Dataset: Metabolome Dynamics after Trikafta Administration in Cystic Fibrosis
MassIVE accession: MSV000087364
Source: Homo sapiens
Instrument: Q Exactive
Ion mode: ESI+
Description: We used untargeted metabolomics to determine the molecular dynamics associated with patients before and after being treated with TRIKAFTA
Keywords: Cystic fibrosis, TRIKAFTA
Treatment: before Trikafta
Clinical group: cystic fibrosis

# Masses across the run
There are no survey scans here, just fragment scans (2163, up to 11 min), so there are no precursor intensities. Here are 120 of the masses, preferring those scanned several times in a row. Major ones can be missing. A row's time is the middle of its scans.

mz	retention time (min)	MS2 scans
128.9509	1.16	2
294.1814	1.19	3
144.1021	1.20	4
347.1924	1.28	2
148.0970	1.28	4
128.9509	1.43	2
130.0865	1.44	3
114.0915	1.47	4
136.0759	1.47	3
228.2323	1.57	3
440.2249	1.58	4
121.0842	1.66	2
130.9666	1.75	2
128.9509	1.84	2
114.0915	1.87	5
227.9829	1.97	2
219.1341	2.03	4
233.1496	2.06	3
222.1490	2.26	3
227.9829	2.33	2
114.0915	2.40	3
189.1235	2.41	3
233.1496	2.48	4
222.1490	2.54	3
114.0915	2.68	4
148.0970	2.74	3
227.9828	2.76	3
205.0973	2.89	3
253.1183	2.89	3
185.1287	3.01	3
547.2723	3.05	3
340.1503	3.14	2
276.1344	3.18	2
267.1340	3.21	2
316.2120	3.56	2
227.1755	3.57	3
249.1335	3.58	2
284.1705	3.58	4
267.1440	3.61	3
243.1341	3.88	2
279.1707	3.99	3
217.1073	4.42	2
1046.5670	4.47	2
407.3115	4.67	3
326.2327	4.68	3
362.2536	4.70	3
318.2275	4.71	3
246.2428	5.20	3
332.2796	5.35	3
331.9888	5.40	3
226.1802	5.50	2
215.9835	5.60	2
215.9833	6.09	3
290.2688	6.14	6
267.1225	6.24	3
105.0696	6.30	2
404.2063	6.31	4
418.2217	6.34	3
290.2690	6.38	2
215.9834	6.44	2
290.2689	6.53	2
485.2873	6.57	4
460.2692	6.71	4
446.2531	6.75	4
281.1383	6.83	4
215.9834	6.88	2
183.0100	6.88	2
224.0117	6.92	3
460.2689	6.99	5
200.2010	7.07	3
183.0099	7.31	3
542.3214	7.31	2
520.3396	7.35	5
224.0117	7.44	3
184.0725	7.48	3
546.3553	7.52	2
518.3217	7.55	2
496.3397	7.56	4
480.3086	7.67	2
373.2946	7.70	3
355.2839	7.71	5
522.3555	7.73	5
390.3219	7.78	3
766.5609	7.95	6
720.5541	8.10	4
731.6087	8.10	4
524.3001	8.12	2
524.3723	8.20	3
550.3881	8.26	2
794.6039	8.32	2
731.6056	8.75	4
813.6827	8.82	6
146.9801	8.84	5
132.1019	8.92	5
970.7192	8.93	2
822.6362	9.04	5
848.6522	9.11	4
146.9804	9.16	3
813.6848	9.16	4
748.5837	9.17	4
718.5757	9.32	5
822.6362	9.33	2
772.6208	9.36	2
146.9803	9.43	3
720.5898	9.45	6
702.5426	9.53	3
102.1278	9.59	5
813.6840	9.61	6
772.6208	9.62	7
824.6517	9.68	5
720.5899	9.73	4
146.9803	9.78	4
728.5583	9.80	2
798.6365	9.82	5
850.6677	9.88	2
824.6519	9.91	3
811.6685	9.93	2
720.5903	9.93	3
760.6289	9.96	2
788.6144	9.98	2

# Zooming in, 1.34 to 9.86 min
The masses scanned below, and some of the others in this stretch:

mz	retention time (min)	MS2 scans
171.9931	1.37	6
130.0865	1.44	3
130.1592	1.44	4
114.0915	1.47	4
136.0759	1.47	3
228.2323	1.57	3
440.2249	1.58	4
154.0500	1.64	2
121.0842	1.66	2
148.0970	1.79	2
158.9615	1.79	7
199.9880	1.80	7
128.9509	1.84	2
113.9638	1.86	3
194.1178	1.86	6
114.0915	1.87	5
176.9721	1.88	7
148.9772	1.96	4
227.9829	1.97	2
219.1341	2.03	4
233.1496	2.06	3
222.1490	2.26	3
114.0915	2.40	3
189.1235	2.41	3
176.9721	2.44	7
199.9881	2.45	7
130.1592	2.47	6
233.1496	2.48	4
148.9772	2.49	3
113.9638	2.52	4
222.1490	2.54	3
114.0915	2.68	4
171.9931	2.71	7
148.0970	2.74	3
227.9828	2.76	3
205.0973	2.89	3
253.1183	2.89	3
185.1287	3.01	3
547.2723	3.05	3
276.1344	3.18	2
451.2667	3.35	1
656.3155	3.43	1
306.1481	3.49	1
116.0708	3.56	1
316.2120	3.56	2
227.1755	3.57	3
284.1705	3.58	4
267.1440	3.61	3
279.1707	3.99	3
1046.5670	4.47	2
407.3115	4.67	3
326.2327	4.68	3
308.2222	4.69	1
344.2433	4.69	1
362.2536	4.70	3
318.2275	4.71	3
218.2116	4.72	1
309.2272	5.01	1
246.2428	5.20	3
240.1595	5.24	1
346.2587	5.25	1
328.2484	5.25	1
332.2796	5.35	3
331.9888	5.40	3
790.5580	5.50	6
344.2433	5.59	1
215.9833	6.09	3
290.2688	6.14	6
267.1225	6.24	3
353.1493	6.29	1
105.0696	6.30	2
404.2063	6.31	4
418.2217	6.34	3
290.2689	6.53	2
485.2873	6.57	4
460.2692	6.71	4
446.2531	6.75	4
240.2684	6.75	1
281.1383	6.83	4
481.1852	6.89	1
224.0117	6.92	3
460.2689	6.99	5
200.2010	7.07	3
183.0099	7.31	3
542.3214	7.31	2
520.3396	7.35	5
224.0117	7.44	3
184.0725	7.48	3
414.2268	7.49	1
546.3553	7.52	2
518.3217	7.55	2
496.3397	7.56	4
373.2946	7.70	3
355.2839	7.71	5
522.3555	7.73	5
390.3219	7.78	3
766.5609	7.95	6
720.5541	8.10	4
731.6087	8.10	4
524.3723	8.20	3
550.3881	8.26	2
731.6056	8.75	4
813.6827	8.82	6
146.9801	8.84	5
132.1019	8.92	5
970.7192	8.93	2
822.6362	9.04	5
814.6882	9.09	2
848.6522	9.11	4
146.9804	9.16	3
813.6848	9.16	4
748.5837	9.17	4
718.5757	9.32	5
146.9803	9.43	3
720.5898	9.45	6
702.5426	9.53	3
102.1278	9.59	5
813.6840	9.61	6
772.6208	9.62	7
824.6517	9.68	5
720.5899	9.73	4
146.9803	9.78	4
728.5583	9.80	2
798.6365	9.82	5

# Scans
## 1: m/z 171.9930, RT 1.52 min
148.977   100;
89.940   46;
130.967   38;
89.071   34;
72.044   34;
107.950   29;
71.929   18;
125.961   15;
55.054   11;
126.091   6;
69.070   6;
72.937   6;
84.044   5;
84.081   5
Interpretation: Reads as inorganic or metal-containing ion. Estimated probability 0.80.

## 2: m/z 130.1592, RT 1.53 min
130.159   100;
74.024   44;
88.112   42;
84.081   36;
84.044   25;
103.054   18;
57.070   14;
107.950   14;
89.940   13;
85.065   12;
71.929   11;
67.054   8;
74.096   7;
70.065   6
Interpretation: Best ion formula, uncertain: C8H20N+.

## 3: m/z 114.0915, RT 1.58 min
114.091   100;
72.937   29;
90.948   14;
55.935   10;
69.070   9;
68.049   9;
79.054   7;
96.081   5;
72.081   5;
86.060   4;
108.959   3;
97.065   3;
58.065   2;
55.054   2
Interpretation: C6H12NO+; most likely C6H11NO as [M+H]+. No structure assigned.

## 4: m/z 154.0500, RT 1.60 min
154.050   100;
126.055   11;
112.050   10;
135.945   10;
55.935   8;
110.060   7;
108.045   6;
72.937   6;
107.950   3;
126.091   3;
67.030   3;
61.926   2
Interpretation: C7H8NO3+; most likely C7H7NO3 as [M+H]+. No structure assigned.

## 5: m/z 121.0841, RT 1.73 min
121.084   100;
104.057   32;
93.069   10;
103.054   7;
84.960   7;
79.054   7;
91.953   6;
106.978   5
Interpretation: Composition C8H10N+; not identified further. What was isolated is the M+1 isotope of that ion.

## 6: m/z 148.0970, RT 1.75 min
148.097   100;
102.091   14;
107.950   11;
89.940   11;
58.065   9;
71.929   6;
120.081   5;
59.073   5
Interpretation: Composition C6H14NO3+; not identified further.

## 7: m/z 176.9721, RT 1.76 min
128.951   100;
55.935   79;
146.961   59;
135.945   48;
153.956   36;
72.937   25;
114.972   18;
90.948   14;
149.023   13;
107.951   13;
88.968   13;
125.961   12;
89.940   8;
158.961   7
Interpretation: Reads as inorganic or metal-containing ion. Estimated probability 0.80.

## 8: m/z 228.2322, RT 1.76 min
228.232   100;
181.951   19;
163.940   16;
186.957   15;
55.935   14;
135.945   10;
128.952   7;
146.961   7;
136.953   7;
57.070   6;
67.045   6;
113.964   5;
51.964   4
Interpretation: Reads as inorganic or metal-containing ion. Estimated probability 0.80.

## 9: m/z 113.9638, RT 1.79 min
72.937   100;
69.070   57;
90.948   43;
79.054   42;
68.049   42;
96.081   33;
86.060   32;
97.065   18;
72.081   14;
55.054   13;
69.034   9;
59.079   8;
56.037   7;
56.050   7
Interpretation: Reads as iron adduct ion (FeC2H4NO+). Estimated probability 0.97.

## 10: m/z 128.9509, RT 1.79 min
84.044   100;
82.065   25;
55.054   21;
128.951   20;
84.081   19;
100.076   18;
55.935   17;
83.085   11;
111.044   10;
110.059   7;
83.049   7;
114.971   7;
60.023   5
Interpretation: No formula scored well. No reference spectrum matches.

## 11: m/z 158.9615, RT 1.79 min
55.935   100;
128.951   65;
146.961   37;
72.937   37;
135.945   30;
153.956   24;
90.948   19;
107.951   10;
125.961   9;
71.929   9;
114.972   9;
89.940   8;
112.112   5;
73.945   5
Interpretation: Reads as salt cluster ion. Estimated probability 0.80.

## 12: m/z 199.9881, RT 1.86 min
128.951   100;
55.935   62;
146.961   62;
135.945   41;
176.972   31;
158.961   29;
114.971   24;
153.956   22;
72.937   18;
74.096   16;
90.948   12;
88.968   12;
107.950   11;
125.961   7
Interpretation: Reads as inorganic or metal-containing ion. Estimated probability 0.80.

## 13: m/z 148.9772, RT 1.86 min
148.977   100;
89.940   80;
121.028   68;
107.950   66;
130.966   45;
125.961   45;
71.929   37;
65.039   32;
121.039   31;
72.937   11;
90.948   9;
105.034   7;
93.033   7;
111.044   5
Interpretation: Reads as inorganic or metal-containing ion. Estimated probability 0.80.

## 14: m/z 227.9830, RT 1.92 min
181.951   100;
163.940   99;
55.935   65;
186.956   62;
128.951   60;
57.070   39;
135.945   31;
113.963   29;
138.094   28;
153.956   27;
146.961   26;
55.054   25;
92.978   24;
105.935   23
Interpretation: Reads as inorganic or metal-containing ion. Estimated probability 0.80.

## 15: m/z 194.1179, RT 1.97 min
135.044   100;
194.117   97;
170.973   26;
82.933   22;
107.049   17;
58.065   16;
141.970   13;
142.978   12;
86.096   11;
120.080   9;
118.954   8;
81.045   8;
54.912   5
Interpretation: C11H16NO2+; most likely C11H15NO2 as [M+H]+. No structure assigned. This scan alone may not settle the call. Estimated probability 0.86.
Peaks: 58.065 = C3H8N+; 86.096 = C5H12N+; 107.049 = C7H7O+ (loss of C4H9NO); 120.080 = C8H10N+ (loss of C3H6O2); 135.044 = C8H7O2+ (loss of C3H9N); 194.117 = C11H16NO2+ (precursor)

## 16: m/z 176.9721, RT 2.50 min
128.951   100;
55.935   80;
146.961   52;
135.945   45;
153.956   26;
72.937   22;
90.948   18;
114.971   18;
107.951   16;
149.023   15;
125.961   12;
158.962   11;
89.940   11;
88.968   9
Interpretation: Reads as inorganic or metal-containing ion. Estimated probability 0.80.

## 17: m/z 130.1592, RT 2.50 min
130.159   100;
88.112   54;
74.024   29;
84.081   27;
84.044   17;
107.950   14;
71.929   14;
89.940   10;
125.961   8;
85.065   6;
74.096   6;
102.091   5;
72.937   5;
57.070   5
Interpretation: Best ion formula, uncertain: C8H20N+.

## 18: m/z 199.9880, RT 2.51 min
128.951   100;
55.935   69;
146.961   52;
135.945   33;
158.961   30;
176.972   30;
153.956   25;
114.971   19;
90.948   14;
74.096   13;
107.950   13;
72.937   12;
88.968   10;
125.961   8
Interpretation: Reads as inorganic or metal-containing ion. Estimated probability 0.80.

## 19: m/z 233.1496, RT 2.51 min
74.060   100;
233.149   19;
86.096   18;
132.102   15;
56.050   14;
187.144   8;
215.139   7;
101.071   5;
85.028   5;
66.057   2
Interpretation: C10H21N2O4+; most likely C10H20N2O4 as [M+H]+. No structure assigned. Estimated probability 0.99. Class: Carboxylic acids and derivatives.
Peaks: 56.050 = C3H6N+; 74.060 = C3H8NO+; 85.028 = C4H5O2+; 86.096 = C5H12N+; 101.071 = C4H9N2O+; 132.102 = C6H14NO2+; 187.144 = C9H19N2O2+ (loss of CH2O2); 215.139 = C10H19N2O3+ (loss of H2O); 233.149 = C10H21N2O4+ (precursor)

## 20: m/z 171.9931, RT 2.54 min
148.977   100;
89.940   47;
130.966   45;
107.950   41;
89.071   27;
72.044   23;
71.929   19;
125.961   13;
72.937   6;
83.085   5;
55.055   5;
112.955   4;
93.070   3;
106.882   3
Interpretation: Reads as inorganic or metal-containing ion. Estimated probability 0.80.

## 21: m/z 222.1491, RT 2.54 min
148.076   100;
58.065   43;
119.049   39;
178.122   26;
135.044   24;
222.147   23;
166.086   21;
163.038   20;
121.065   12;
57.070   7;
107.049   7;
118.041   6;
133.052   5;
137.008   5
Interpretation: Tentatively Salbutamol, CC(C)(C)NCC(O)c1ccc(O)c(CO)c1 (C13H21NO3, [M+H-H2O]+). Estimated probability 0.56.
Candidates for C13H21NO3 [M+H-H2O]+, with the chance of each: Salbutamol, CC(C)(C)NCC(O)c1ccc(O)c(CO)c1 (0.56); CC(C)(C)NCC(O)c1cccc(CO)c1O (0.08); CC(C)(C)NCC(O)c1cccc(O)c1CO (0.05); something else (0.31)
Peaks: 57.070 = C4H9+; 58.065 = C3H8N+; 107.049 = C7H7O+; 119.049 = C8H7O+; 121.065 = C8H9O+; 135.044 = C8H7O2+ (loss of C5H13N); 148.076 = C9H10NO+ (loss of C4H10O); 166.086 = C9H12NO2+ (loss of C4H8); 178.122 = C11H16NO+ (loss of C2H4O); 222.147 = C13H20NO2+ (precursor)

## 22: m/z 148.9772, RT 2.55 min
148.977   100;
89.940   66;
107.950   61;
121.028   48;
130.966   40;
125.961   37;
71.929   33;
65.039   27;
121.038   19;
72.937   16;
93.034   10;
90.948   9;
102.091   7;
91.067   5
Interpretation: Reads as inorganic or metal-containing ion. Estimated probability 0.80.

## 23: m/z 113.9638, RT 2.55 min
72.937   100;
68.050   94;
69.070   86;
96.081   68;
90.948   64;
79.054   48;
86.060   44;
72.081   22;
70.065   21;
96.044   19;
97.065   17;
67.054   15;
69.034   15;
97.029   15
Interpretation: Reads as iron adduct ion (FeC2H4NO+). Estimated probability 0.97.

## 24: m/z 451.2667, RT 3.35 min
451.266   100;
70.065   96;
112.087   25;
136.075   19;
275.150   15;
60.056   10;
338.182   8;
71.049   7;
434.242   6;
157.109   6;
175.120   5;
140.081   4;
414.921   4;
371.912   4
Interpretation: Tentatively Arg-Tyr-Ile, CCC(C)C(NC(=O)C(Cc1ccc(O)cc1)NC(=O)C(N)CCCN=C(N)N)C(=O)O or a related isomer (C21H34N6O5, [M+H]+). Estimated probability 0.52.
Peaks: 70.065 = C4H8N+; 71.049 = C4H7O+; 112.087 = C5H10N3+; 136.075 = C8H10NO+; 140.081 = C6H10N3O+; 157.109 = C6H13N4O+; 275.150 = C14H19N4O2+; 338.182 = C15H24N5O4+; 451.266 = C21H35N6O5+ (precursor)

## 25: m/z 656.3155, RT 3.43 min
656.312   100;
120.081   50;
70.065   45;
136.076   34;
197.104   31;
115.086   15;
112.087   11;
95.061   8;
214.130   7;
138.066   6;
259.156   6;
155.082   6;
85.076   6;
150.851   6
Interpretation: Small ions: 155.082 C7H11N2O2+, 138.066 C6H8N3O+, 136.076 C8H10NO+, 120.081 C8H10N+, 115.086 C5H11N2O+, 112.087 C5H10N3+, 95.061 C5H7N2+, 85.076 C4H9N2+, 70.065 C4H8N+. No formula scored well. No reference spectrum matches.

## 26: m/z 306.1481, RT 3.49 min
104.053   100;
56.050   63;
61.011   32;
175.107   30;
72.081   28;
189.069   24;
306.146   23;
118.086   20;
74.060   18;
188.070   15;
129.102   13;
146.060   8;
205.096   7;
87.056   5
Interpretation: Likely Met-Gly-Val, CSCCC(N)C(=O)NCC(=O)NC(C(=O)O)C(C)C or a close isomer (C12H23N3O4S, [M+H]+). Estimated probability 0.73.
Peaks: 56.050 = C3H6N+; 61.011 = C2H5S+; 72.081 = C4H10N+; 74.060 = C3H8NO+; 87.056 = C3H7N2O+; 104.053 = C4H10NS+; 118.086 = C5H12NO2+; 129.102 = C6H13N2O+; 146.060 = C9H8NO+; 175.107 = C7H15N2O3+; 189.069 = C7H13N2O2S+; 205.096 = C11H13N2O2+; 306.146 = C12H24N3O4S+ (precursor)

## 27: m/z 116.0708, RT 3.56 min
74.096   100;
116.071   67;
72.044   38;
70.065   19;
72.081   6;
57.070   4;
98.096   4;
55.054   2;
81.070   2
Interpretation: Composition C5H10NO2+; not identified further. Possibly formed in the source.

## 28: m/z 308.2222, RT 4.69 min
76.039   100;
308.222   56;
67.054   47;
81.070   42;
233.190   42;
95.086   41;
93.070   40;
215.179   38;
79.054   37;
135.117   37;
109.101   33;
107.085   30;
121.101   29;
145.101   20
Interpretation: Best ion formula, uncertain: C18H30NO3+. Estimated probability 0.80.
Peaks: 67.054 = C5H7+; 76.039 = C2H6NO2+; 79.054 = C6H7+; 81.070 = C6H9+; 93.070 = C7H9+; 95.086 = C7H11+; 107.085 = C8H11+; 109.101 = C8H13+; 121.101 = C9H13+; 135.117 = C10H15+; 145.101 = C11H13+; 215.179 = C16H23+ (loss of C2H7NO3); 233.190 = C16H25O+ (loss of C2H5NO2); 308.222 = C18H30NO3+ (precursor)

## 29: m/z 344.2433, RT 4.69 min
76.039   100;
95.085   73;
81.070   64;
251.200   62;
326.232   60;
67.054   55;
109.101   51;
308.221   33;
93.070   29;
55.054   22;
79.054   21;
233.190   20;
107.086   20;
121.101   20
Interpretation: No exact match. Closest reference: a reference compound, O=C(O)CCCCCCCCCCC(=O)CCCCC(=O)O ([M+H]+ 315.2166), shifted by +29.0265 (+CH3N). Ion C18H34NO5+, neutral C18H33NO5. Treat the relationship as a lead only.
Peaks: 55.054 = C4H7+; 67.054 = C5H7+; 79.054 = C6H7+; 81.070 = C6H9+; 93.070 = C7H9+; 95.085 = C7H11+; 107.086 = C8H11+; 109.101 = C8H13+; 121.101 = C9H13+; 233.190 = C16H25O+; 251.200 = C16H27O2+ (loss of C2H7NO3); 308.221 = C18H30NO3+ (loss of 2 H2O); 326.232 = C18H32NO4+ (loss of H2O)

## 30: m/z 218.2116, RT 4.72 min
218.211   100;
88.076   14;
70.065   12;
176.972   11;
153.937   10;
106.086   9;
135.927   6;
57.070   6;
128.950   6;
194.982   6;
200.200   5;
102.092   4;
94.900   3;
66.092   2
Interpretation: Composition C12H28NO2+; not identified further. Estimated probability 1.00.
Peaks: 57.070 = C4H9+; 200.200 = C12H26NO+ (loss of H2O); 218.211 = C12H28NO2+ (precursor)

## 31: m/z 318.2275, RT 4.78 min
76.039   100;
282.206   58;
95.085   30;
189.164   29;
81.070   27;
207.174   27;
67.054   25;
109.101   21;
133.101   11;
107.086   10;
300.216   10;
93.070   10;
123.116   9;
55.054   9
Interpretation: C16H32NO5+; most likely C16H31NO5 as [M+H]+. No structure assigned. Estimated probability 0.96.
Peaks: 55.054 = C4H7+; 67.054 = C5H7+; 76.039 = C2H6NO2+; 81.070 = C6H9+; 93.070 = C7H9+; 95.085 = C7H11+; 107.086 = C8H11+; 109.101 = C8H13+; 123.116 = C9H15+; 133.101 = C10H13+; 189.164 = C14H21+; 207.174 = C14H23O+; 282.206 = C16H28NO3+ (loss of 2 H2O); 300.216 = C16H30NO4+ (loss of H2O)

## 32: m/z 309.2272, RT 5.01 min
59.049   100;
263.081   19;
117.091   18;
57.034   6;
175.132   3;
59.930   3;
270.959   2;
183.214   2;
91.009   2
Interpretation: C15H33O6+; most likely C15H32O6 as [M+H]+. No structure assigned. Estimated probability 0.96.
Candidates for C15H32O6 [M+H]+, with the chance of each: PPG (5), CC(O)COC(C)COC(C)COC(C)COC(C)CO (0.11); OCCCOCCCOCCCOCCCOCCCO (0.05); something else (0.84)
Peaks: 57.034 = C3H5O+; 59.049 = C3H7O+; 117.091 = C6H13O2+

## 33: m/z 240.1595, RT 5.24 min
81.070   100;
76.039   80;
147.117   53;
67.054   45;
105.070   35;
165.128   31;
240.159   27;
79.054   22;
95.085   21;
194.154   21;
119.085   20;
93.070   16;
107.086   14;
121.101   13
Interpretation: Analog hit: 3-hydroxydecanoyl glycine | CCCCCCCC(O)CC(=O)NCC(=O)O | [M+H-H2O]+ | delta +12.0000 | +C. Ion formula C13H22NO3+. The scaffold is a hypothesis.
Peaks: 67.054 = C5H7+; 76.039 = C2H6NO2+; 79.054 = C6H7+; 81.070 = C6H9+; 93.070 = C7H9+; 95.085 = C7H11+; 105.070 = C8H9+; 107.086 = C8H11+; 119.085 = C9H11+; 121.101 = C9H13+; 147.117 = C11H15+ (loss of C2H7NO3); 165.128 = C11H17O+ (loss of C2H5NO2); 194.154 = C12H20NO+ (loss of CH2O2); 240.159 = C13H22NO3+ (precursor)

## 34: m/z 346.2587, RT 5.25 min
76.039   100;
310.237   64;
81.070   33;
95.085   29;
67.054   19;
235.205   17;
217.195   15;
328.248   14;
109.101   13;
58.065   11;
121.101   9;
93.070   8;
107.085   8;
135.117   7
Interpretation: C18H36NO5+; most likely C18H35NO5 as [M+H]+. No structure assigned. Estimated probability 0.99.
Peaks: 58.065 = C3H8N+; 67.054 = C5H7+; 76.039 = C2H6NO2+; 81.070 = C6H9+; 93.070 = C7H9+; 95.085 = C7H11+; 107.085 = C8H11+; 109.101 = C8H13+; 121.101 = C9H13+; 135.117 = C10H15+; 217.195 = C16H25+; 235.205 = C16H27O+; 310.237 = C18H32NO3+ (loss of 2 H2O); 328.248 = C18H34NO4+ (loss of H2O)

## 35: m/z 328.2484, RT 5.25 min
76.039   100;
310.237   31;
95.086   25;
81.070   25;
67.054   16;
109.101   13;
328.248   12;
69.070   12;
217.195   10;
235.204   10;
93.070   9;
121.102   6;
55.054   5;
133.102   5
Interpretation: Elutes with scan 34, and the two masses fit one molecule, C18H35NO5, as [M+H]+ there and [M+H-H2O]+ here. So this ion is probably C18H34NO4+.
Peaks: 55.054 = C4H7+; 67.054 = C5H7+; 69.070 = C5H9+; 76.039 = C2H6NO2+; 81.070 = C6H9+; 93.070 = C7H9+; 95.086 = C7H11+; 109.101 = C8H13+; 121.102 = C9H13+; 133.102 = C10H13+; 217.195 = C16H25+; 310.237 = C18H32NO3+ (loss of H2O); 328.248 = C18H34NO4+ (precursor)

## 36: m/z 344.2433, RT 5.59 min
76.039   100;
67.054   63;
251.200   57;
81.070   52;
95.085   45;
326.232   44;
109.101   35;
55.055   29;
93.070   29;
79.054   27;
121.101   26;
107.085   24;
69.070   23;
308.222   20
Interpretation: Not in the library, but it fragments like 3-hydroxyhexadecanoyl glycine (CCCCCCCCCCCCCC(O)CC(=O)NCC(=O)O) offset by +13.9793 = +O -H2. Formula C18H33NO5, [M+H]+. The scaffold is a hypothesis.
Peaks: 55.055 = C4H7+; 67.054 = C5H7+; 69.070 = C5H9+; 76.039 = C2H6NO2+; 79.054 = C6H7+; 81.070 = C6H9+; 93.070 = C7H9+; 95.085 = C7H11+; 107.085 = C8H11+; 109.101 = C8H13+; 121.101 = C9H13+; 251.200 = C16H27O2+ (loss of C2H7NO3); 326.232 = C18H32NO4+ (loss of H2O)

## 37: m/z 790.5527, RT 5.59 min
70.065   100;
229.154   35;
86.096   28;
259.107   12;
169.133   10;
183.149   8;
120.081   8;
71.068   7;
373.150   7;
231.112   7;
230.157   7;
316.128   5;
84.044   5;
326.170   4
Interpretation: Small ions: 169.133 C9H17N2O+, 120.081 C8H10N+, 86.096 C5H12N+, 70.065 C4H8N+. No formula scored well. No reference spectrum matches.

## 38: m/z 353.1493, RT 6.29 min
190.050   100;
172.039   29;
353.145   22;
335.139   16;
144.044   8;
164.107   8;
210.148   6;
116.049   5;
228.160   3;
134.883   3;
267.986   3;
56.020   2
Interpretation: Best ion formula, uncertain: C20H21N2O4+. Estimated probability 0.53.
Peaks: 116.049 = C8H6N+; 144.044 = C9H6NO+; 164.107 = C10H14NO+; 172.039 = C10H6NO2+; 190.050 = C10H8NO3+; 335.139 = C20H19N2O3+ (loss of H2O)

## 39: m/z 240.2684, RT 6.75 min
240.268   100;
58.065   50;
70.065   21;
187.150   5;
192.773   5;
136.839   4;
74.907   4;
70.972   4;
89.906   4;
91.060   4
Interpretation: Composition C16H34N+; not identified further. Estimated probability 0.97.
Peaks: 58.065 = C3H8N+; 70.065 = C4H8N+; 240.268 = C16H34N+ (precursor)

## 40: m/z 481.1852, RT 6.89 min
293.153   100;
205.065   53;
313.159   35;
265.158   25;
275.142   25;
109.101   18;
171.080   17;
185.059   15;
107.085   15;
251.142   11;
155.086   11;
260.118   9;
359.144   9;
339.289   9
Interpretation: C25H31F2O5S+; most likely C25H30F2O5S as [M+H]+. No structure assigned. Estimated probability 0.95. Class: Steroids and steroid derivatives.
Candidates for C25H30F2O5S [M+H]+, with the chance of each: CCC(=O)OC1(C(=O)SCF)C(C)CC2C3CCC4=CC(=O)C=CC4(C)C3(F)C(=O)CC21C (0.11); CCC(=O)OC1(C(=O)SCF)C(C)CC2C3CC(F)=C4CC(=O)C=CC4(C)C34OC4CC21C (0.08); something else (0.81)
Peaks: 107.085 = C8H11+; 109.101 = C8H13+; 171.080 = C12H11O+; 185.059 = C12H9O2+; 251.142 = C18H19O+; 265.158 = C19H21O+; 275.142 = C20H19O+; 293.153 = C20H21O2+

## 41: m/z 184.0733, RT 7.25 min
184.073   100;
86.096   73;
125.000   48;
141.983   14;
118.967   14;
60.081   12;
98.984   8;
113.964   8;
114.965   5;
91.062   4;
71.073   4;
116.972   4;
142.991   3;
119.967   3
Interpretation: Likely Phosphocholine, C[N+](C)(C)CCOP(=O)([O-])O (C5H15NO4P, [M]+). This scan alone may not settle the call. Estimated probability 0.80.
Candidates for C5H14NO4P [M]+, with the chance of each: Phosphocholine, C[N+](C)(C)CCOP(=O)([O-])O (0.80); something else (0.20)
Peaks: 60.081 = C3H10N+ protonated trimethylamine; 86.096 = C5H12N+ (loss of H3PO4); 98.984 = H4O4P+ (loss of C5H11N); 125.000 = C2H6O4P+ (loss of C3H9N); 184.073 = C5H15NO4P+ (precursor)

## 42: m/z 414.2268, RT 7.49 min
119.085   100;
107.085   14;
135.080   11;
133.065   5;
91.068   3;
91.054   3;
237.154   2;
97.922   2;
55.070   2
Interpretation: C24H32NO5+; most likely C24H28O5 as [M+NH4]+. No structure assigned. Estimated probability 0.93.
Peaks: 107.085 = C8H11+; 119.085 = C9H11+; 133.065 = C9H9O+; 135.080 = C9H11O+

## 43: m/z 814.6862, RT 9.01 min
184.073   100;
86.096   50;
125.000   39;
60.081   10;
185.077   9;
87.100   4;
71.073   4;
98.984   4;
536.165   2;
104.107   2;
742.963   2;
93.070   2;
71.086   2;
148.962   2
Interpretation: Lipid SM 42:2;O2 (C47H93N2O6P, [M+H]+); chains and positions are not fixed. What was isolated is the M+1 isotope of that ion. Estimated probability 0.93.

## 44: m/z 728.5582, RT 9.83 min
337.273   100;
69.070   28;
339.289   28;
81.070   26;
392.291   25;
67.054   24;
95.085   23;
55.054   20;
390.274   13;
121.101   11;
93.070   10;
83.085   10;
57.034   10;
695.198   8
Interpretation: C41H79NO7P+; most likely C41H78NO7P as [M+H]+. No structure assigned. Estimated probability 0.95. Class: Glycerophospholipids.
Peaks: 55.054 = C4H7+; 57.034 = C3H5O+; 67.054 = C5H7+; 69.070 = C5H9+; 81.070 = C6H9+; 83.085 = C6H11+; 93.070 = C7H9+; 95.085 = C7H11+; 121.101 = C9H13+; 337.273 = C21H37O3+; 339.289 = C21H39O3+; 392.291 = C20H43NO4P+

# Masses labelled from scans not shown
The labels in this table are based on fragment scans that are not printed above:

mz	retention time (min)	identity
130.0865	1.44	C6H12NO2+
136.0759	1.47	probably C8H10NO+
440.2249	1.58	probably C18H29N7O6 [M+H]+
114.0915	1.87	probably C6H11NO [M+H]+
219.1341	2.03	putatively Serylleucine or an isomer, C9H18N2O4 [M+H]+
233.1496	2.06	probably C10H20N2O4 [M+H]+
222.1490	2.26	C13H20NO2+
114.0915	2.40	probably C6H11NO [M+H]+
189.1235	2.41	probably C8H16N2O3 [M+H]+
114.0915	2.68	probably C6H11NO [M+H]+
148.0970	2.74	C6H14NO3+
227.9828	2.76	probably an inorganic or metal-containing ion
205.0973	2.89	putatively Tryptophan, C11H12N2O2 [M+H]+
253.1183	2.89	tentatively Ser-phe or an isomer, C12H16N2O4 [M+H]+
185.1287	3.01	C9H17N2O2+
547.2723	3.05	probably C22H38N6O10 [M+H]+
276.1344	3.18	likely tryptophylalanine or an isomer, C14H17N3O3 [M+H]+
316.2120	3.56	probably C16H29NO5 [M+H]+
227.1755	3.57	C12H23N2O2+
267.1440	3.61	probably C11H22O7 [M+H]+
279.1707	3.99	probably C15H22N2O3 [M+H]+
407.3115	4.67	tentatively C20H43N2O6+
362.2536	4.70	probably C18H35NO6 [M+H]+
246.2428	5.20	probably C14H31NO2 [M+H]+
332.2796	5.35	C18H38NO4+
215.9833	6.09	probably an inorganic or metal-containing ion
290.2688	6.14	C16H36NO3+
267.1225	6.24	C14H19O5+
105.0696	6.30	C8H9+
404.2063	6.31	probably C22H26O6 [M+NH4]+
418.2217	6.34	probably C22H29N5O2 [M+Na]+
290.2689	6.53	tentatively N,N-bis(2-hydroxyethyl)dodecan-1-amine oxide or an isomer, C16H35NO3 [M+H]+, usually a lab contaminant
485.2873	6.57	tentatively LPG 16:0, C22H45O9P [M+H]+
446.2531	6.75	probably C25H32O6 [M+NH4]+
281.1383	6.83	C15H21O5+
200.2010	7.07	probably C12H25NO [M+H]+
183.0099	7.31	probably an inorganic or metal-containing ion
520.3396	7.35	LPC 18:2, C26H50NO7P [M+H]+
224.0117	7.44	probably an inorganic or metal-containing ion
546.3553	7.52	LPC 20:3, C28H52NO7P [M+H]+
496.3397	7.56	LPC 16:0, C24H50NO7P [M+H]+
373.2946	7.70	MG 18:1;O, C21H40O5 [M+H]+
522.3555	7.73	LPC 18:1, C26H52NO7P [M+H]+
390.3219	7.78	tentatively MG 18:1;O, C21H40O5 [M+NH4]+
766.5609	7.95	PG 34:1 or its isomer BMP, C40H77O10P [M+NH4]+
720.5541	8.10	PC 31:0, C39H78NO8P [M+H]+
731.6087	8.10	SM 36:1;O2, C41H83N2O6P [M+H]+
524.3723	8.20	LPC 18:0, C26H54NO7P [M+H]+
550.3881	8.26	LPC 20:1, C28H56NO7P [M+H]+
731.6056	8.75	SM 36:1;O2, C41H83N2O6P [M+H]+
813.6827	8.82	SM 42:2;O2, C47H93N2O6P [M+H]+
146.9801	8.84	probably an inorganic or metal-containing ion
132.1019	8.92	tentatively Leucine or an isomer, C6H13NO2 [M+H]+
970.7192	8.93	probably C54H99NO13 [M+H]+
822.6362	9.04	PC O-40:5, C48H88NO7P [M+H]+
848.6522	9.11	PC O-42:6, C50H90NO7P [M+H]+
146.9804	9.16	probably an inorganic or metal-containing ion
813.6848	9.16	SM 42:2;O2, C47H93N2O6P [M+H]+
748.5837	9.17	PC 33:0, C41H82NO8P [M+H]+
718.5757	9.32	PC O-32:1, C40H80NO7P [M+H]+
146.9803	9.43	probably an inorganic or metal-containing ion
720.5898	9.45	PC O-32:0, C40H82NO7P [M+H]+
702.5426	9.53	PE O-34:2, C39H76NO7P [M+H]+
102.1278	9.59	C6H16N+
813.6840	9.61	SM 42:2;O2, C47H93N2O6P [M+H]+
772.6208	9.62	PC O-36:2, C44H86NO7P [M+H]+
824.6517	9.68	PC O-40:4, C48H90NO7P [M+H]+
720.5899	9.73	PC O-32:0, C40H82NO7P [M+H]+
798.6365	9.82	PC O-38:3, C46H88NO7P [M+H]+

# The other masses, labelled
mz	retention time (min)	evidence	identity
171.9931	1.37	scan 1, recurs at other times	probably an inorganic or metal-containing ion (perhaps background, or a peak's tail)
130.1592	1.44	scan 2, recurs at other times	tentatively C8H20N+ (perhaps background, or a peak's tail)
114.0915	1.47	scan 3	probably C6H11NO [M+H]+
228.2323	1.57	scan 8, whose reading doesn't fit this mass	unknown
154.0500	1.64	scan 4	probably C7H7NO3 [M+H]+
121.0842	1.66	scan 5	perhaps an isotope peak of C8H10N+
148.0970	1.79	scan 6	probably C6H14NO3+
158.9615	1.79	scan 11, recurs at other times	probably a salt cluster ion (perhaps background, or a peak's tail)
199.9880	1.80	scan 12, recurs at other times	probably an inorganic or metal-containing ion (perhaps background, or a peak's tail)
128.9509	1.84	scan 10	unknown
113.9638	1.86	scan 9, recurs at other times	probably an iron adduct ion (perhaps background, or a peak's tail)
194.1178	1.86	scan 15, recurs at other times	probably C11H15NO2 [M+H]+ (perhaps background, or a peak's tail)
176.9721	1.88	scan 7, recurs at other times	probably an inorganic or metal-containing ion (perhaps background, or a peak's tail)
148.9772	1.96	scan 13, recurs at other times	probably an inorganic or metal-containing ion (perhaps background, or a peak's tail)
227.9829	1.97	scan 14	probably an inorganic or metal-containing ion
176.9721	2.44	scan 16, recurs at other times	probably an inorganic or metal-containing ion (perhaps background, or a peak's tail)
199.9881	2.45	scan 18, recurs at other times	probably an inorganic or metal-containing ion (perhaps background, or a peak's tail)
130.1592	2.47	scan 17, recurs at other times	tentatively C8H20N+ (perhaps background, or a peak's tail)
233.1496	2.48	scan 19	probably C10H20N2O4 [M+H]+
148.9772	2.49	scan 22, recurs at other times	probably an inorganic or metal-containing ion (perhaps background, or a peak's tail)
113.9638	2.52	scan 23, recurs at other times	probably an iron adduct ion (perhaps background, or a peak's tail)
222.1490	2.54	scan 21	tentatively Salbutamol, C13H21NO3 [M+H-H2O]+
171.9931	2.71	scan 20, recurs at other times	probably an inorganic or metal-containing ion (perhaps background, or a peak's tail)
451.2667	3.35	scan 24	tentatively Arg-Tyr-Ile or an isomer, C21H34N6O5 [M+H]+
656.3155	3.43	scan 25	unknown
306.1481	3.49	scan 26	likely Met-Gly-Val or an isomer, C12H23N3O4S [M+H]+
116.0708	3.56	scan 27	probably C5H10NO2+
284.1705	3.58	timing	probably [M+NH4]+ of the molecule that gives 267.1440 (C11H22O7)
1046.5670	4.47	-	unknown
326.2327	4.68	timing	probably [M+H-2H2O]+ of the molecule that gives 362.2536 (C18H35NO6)
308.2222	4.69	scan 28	tentatively C18H30NO3+
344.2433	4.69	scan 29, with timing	probably [M+H-H2O]+ of the molecule that gives 362.2536 (C18H35NO6)
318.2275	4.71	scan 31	probably C16H31NO5 [M+H]+
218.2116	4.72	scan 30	C12H28NO2+
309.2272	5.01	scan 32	probably C15H32O6 [M+H]+
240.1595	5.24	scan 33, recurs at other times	C13H22NO3+ (perhaps background, or a peak's tail)
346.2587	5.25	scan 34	probably C18H35NO5 [M+H]+
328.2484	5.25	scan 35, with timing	probably [M+H-H2O]+ of the molecule that gives 346.2587 (C18H35NO5)
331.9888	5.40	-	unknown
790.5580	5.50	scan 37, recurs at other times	unknown (perhaps background, or a peak's tail)
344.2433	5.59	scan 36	probably C18H33NO5 [M+H]+
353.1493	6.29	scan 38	tentatively C20H21N2O4+
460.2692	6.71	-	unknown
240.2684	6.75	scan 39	C16H34N+
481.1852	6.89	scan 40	probably C25H30F2O5S [M+H]+
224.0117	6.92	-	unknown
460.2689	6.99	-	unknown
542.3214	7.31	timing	probably [M+Na]+ of the molecule that gives 520.3396 (LPC 18:2)
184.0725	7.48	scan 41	likely Phosphocholine, C5H15NO4P [M]+
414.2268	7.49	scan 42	probably C24H28O5 [M+NH4]+
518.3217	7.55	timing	probably [M+Na]+ of the molecule that gives 496.3397 (LPC 16:0)
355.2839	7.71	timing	probably [M+H-H2O]+ of the molecule that gives 373.2946 (MG 18:1;O)
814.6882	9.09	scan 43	perhaps an isotope peak of C47H94N2O6P+
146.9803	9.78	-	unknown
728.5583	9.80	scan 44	probably C41H78NO7P [M+H]+

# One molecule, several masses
- At 3.61 min, 2 masses probably come from one molecule, C11H22O7: 267.1440 [M+H]+ and 284.1705 [M+NH4]+.
- At 4.70 min, 3 masses probably come from one molecule, C18H35NO6: 362.2536 [M+H]+, 344.2433 [M+H-H2O]+ and 326.2327 [M+H-2H2O]+.
- At 5.25 min, 2 masses probably come from one molecule, C18H35NO5: 346.2587 [M+H]+ and 328.2484 [M+H-H2O]+.
- At 7.35 min, 2 masses probably come from one molecule, LPC 18:2 (C26H50NO7P): 520.3396 [M+H]+ and 542.3214 [M+Na]+.
- At 7.56 min, 2 masses probably come from one molecule, LPC 16:0 (C24H50NO7P): 496.3397 [M+H]+ and 518.3217 [M+Na]+.
- At 7.70 min, 2 masses probably come from one molecule, MG 18:1;O (C21H40O5): 373.2946 [M+H]+ and 355.2839 [M+H-H2O]+.